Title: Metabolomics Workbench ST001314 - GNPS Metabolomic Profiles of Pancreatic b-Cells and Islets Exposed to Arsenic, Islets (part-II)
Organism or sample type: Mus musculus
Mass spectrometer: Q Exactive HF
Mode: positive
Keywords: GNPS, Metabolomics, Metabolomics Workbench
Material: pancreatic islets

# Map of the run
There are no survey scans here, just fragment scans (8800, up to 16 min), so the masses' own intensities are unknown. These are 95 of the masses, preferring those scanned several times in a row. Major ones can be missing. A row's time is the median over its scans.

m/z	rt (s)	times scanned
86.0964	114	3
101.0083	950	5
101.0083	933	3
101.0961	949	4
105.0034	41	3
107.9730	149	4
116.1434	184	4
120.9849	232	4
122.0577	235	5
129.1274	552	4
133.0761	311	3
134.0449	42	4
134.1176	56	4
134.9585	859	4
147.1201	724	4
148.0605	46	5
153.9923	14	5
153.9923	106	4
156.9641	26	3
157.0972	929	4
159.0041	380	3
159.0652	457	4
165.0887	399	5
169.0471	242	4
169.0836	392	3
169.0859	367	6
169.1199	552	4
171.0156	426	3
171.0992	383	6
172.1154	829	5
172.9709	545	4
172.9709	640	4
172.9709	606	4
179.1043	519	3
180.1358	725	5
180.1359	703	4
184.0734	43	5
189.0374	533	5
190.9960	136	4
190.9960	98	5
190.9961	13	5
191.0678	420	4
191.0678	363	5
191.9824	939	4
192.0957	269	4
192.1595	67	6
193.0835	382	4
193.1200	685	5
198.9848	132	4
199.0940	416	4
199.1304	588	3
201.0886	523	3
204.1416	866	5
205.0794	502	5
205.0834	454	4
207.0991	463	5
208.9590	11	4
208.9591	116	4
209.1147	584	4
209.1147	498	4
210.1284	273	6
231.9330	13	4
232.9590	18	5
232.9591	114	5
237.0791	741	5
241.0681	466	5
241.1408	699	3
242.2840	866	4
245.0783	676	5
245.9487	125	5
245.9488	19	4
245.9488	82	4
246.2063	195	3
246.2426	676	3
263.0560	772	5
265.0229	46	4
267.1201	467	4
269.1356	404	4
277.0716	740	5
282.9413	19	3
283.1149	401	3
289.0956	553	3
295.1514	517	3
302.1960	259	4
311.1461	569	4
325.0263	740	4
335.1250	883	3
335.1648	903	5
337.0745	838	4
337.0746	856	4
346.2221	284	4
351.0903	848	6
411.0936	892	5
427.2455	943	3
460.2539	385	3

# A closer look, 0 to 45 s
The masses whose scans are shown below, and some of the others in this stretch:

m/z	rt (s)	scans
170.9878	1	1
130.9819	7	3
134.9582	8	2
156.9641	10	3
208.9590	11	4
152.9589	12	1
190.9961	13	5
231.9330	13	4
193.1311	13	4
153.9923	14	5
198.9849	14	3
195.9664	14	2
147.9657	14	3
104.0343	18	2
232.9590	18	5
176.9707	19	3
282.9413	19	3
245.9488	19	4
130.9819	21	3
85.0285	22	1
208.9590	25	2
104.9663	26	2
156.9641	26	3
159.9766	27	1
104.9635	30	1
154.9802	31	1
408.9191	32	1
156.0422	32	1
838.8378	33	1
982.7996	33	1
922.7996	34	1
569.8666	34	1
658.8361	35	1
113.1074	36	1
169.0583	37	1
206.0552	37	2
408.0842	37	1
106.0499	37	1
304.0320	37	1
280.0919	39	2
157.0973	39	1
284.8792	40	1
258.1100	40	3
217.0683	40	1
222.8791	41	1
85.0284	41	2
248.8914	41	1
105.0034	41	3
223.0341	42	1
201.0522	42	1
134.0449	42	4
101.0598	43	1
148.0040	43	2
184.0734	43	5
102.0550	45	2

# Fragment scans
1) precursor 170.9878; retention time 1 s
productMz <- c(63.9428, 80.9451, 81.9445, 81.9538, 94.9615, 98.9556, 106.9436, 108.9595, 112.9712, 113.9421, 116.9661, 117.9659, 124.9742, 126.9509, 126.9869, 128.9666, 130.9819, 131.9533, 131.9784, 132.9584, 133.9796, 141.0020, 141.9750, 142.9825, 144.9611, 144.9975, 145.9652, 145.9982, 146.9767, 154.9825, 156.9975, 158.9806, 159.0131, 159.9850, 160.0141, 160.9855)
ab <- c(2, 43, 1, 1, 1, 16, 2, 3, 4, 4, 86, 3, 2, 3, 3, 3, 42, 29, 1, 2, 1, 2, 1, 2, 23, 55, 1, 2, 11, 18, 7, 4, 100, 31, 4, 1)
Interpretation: Likely inorganic or metal-containing ion. Confidence 0.80.

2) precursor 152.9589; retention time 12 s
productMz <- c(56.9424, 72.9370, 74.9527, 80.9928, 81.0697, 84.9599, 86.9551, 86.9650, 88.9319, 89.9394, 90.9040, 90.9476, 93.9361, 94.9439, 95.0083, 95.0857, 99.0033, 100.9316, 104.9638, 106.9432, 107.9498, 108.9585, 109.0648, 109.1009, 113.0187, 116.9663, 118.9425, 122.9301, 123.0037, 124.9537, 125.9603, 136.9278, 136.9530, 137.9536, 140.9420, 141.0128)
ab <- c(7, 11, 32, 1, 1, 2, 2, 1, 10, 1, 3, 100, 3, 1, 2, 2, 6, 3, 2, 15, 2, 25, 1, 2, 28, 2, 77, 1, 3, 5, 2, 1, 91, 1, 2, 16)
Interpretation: Likely inorganic or metal-containing ion. Confidence 0.80.

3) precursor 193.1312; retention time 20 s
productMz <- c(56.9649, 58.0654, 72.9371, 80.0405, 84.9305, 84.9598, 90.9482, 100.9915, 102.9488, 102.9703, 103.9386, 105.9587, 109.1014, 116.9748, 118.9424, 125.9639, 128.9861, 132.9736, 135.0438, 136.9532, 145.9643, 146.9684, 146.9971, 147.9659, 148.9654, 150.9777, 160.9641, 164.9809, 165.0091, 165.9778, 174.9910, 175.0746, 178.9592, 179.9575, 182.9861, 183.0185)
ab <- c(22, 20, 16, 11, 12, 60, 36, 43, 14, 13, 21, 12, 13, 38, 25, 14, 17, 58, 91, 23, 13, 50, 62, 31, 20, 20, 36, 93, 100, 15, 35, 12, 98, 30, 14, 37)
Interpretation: No annotation.

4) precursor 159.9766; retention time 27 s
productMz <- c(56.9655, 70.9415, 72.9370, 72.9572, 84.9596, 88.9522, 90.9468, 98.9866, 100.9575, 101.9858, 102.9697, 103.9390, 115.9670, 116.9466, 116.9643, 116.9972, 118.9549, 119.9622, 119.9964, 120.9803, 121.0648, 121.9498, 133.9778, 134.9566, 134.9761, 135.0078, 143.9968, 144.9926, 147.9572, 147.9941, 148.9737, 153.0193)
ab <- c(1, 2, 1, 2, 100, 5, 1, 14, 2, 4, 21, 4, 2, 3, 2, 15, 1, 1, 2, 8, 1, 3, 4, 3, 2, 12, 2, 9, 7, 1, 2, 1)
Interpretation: Likely inorganic or metal-containing ion. Confidence 0.80.

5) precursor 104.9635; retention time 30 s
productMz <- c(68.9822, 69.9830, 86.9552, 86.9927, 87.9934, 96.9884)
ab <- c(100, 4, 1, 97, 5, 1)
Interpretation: Likely inorganic or metal-containing ion. Confidence 0.80.

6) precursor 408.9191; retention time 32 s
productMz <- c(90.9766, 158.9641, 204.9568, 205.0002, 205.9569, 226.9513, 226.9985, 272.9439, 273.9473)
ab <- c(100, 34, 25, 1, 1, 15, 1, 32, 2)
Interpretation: Likely inorganic or metal-containing ion. Confidence 0.80.

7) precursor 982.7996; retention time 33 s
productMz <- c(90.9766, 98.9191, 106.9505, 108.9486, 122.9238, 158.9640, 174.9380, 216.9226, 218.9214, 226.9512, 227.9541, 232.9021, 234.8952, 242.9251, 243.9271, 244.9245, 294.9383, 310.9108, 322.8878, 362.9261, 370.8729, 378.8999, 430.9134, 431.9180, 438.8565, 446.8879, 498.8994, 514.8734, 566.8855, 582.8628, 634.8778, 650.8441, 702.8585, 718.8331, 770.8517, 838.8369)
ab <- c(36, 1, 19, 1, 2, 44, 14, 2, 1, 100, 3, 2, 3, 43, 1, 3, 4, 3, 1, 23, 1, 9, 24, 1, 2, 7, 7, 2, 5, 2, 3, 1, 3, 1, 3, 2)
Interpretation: Likely salt cluster ion: C13H18O27Na13K2+. Confidence 0.63.

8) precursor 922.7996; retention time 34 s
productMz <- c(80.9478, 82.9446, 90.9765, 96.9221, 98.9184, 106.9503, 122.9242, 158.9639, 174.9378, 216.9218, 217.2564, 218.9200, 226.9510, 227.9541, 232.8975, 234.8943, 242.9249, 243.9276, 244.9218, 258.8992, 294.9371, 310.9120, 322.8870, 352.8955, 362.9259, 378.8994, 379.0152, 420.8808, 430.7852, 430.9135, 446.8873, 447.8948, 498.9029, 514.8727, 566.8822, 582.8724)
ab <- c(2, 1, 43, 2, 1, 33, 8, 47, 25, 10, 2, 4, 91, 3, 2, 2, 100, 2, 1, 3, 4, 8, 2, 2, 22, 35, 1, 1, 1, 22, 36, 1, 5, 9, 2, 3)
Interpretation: Likely salt cluster ion: C13H9O22F6Na11K+. Confidence 0.90.

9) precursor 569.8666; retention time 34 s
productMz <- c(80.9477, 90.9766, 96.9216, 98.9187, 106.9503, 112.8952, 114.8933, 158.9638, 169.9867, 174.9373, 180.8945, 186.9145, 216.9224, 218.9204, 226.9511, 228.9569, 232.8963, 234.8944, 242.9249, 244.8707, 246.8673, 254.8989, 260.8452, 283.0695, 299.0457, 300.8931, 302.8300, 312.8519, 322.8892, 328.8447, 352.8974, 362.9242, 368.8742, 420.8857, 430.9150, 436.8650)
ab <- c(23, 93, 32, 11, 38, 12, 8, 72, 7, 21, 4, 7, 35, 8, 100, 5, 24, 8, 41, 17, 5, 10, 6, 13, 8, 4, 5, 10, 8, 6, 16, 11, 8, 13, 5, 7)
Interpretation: Likely inorganic or metal-containing ion. Confidence 0.80.

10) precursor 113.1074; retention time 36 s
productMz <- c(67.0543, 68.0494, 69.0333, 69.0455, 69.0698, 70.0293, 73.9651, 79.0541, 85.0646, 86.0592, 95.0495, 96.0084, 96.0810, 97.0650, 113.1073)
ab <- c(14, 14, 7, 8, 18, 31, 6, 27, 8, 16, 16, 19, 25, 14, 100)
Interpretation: Likely formula C6H12N2 ([M+H]+, ion C6H13N2+).

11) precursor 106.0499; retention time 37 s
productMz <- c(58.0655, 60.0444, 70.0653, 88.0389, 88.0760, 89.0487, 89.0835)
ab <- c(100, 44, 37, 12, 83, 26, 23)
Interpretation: Ion formula C3H8NO3+; adduct and structure open.

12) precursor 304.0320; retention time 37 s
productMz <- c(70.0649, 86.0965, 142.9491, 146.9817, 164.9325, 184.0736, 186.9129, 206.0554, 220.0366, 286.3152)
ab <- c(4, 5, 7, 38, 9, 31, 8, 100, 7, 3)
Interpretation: Precursor loses H3PO4 to 206.0554.

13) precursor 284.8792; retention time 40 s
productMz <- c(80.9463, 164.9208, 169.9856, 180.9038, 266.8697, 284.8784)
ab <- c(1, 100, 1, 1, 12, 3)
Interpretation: Likely inorganic or metal-containing ion. Confidence 0.80.

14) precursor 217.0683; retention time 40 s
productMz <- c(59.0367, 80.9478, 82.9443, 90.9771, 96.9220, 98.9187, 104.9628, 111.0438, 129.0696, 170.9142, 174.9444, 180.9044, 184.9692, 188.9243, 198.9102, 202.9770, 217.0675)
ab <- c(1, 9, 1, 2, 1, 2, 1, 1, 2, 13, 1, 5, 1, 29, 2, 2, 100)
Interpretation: Likely inorganic or metal-containing ion. Confidence 0.80.

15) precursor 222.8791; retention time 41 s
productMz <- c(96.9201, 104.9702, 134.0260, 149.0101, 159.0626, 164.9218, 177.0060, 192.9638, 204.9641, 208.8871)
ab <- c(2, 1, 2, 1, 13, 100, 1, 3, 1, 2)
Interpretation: Likely inorganic or metal-containing ion. Confidence 0.80.

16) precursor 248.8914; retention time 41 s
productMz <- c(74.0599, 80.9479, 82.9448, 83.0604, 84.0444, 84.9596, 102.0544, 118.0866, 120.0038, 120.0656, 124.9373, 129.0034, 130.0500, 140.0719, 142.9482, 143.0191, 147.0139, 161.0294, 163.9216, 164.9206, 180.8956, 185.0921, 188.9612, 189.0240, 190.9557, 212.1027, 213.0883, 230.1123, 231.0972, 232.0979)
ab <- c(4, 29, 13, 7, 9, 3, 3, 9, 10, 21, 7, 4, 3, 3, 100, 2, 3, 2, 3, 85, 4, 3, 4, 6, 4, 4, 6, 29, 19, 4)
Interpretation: Not annotated.

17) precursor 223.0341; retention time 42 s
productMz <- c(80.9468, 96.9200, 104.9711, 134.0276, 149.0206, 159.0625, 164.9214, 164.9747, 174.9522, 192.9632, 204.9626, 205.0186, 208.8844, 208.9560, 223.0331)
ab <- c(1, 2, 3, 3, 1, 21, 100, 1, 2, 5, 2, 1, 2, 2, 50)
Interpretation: Likely inorganic or metal-containing ion. Confidence 0.65.

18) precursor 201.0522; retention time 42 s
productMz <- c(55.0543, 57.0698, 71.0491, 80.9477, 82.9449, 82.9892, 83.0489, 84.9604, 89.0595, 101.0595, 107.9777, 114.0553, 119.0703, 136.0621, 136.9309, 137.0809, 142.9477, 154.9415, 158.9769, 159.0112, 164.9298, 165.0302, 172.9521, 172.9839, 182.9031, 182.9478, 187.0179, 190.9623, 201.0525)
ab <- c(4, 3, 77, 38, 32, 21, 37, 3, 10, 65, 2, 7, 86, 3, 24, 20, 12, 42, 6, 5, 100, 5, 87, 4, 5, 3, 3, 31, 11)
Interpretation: Best ion formula, uncertain: C5H14O6P+. The call may need more than this one scan. Much of the strong signal is not assigned to this ion.

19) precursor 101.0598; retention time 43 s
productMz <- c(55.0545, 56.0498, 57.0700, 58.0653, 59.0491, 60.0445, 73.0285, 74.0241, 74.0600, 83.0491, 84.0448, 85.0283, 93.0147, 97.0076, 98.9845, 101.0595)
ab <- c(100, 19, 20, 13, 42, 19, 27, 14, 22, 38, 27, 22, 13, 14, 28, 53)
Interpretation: [M+H]+ of C5H8O2; a weak lead is 5-valerolactone, O=C1CCCCO1 or something close to it. Confidence 0.51.
Chance of each structure for C5H8O2 [M+H]+:
- 5-valerolactone, O=C1CCCCO1, p=27%
- Gamma-Valerolactone, CC1CCC(=O)O1, p=6%
- 4-pentenoic acid, C=CCCC(=O)O, p=4%
- other, p=63%
Annotated peaks:
- 55.0545 C4H7+ (CH2O2 lost)
- 57.0700 C4H9+ (CO2 lost)
- 59.0491 C3H7O+ (C2H2O lost)
- 73.0285 C3H5O2+ (C2H4 lost)
- 83.0491 C5H7O+ (H2O lost)
- 85.0283 C4H5O2+ (CH4 lost)
- 101.0595 C5H9O2+ (precursor)

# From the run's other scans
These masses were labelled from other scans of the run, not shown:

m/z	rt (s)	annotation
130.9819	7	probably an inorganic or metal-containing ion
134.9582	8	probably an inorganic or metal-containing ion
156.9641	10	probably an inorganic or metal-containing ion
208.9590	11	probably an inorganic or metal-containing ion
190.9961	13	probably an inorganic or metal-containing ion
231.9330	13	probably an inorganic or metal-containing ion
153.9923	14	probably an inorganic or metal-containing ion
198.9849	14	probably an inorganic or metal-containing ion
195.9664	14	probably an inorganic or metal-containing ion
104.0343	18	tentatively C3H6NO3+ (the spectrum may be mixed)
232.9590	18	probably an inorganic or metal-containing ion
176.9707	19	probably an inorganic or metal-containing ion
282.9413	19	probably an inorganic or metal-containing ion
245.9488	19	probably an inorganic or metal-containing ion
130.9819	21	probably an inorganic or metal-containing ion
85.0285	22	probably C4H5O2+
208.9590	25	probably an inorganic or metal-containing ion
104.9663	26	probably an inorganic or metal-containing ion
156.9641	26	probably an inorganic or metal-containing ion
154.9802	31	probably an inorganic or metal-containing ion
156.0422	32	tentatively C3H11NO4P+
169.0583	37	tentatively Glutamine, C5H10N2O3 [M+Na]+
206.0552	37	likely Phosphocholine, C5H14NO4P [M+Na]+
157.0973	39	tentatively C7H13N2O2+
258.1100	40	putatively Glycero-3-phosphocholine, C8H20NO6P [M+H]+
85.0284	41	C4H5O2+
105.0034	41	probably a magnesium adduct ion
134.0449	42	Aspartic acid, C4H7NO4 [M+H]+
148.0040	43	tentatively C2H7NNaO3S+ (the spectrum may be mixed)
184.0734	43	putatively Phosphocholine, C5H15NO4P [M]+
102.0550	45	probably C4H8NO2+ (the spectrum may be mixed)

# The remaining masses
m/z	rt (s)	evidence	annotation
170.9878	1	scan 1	probably an inorganic or metal-containing ion
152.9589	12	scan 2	probably an inorganic or metal-containing ion
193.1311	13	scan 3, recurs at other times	not assigned (perhaps background, or a peak's tail)
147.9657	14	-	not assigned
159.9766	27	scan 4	probably an inorganic or metal-containing ion
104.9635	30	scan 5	probably an inorganic or metal-containing ion
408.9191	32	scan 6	probably an inorganic or metal-containing ion
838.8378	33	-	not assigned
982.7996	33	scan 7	probably a salt cluster ion
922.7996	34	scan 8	probably a salt cluster ion
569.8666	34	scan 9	probably an inorganic or metal-containing ion
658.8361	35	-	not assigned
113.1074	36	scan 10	probably C6H12N2 [M+H]+
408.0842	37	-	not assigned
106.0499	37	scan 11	probably C3H8NO3+
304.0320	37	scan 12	not assigned
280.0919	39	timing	probably [M+Na]+ of the molecule that gives 258.1100 (putatively Glycero-3-phosphocholine)
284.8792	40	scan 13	probably an inorganic or metal-containing ion
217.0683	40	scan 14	probably an inorganic or metal-containing ion
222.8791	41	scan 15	probably an inorganic or metal-containing ion
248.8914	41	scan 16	not assigned
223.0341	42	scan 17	probably an inorganic or metal-containing ion
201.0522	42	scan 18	tentatively C5H14O6P+ (the spectrum may be mixed)
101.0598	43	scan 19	tentatively 5-valerolactone or an isomer, C5H8O2 [M+H]+

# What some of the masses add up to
- At 40 s, 2 masses probably come from one molecule, putatively Glycero-3-phosphocholine (C8H20NO6P): 258.1100 [M+H]+ and 280.0919 [M+Na]+.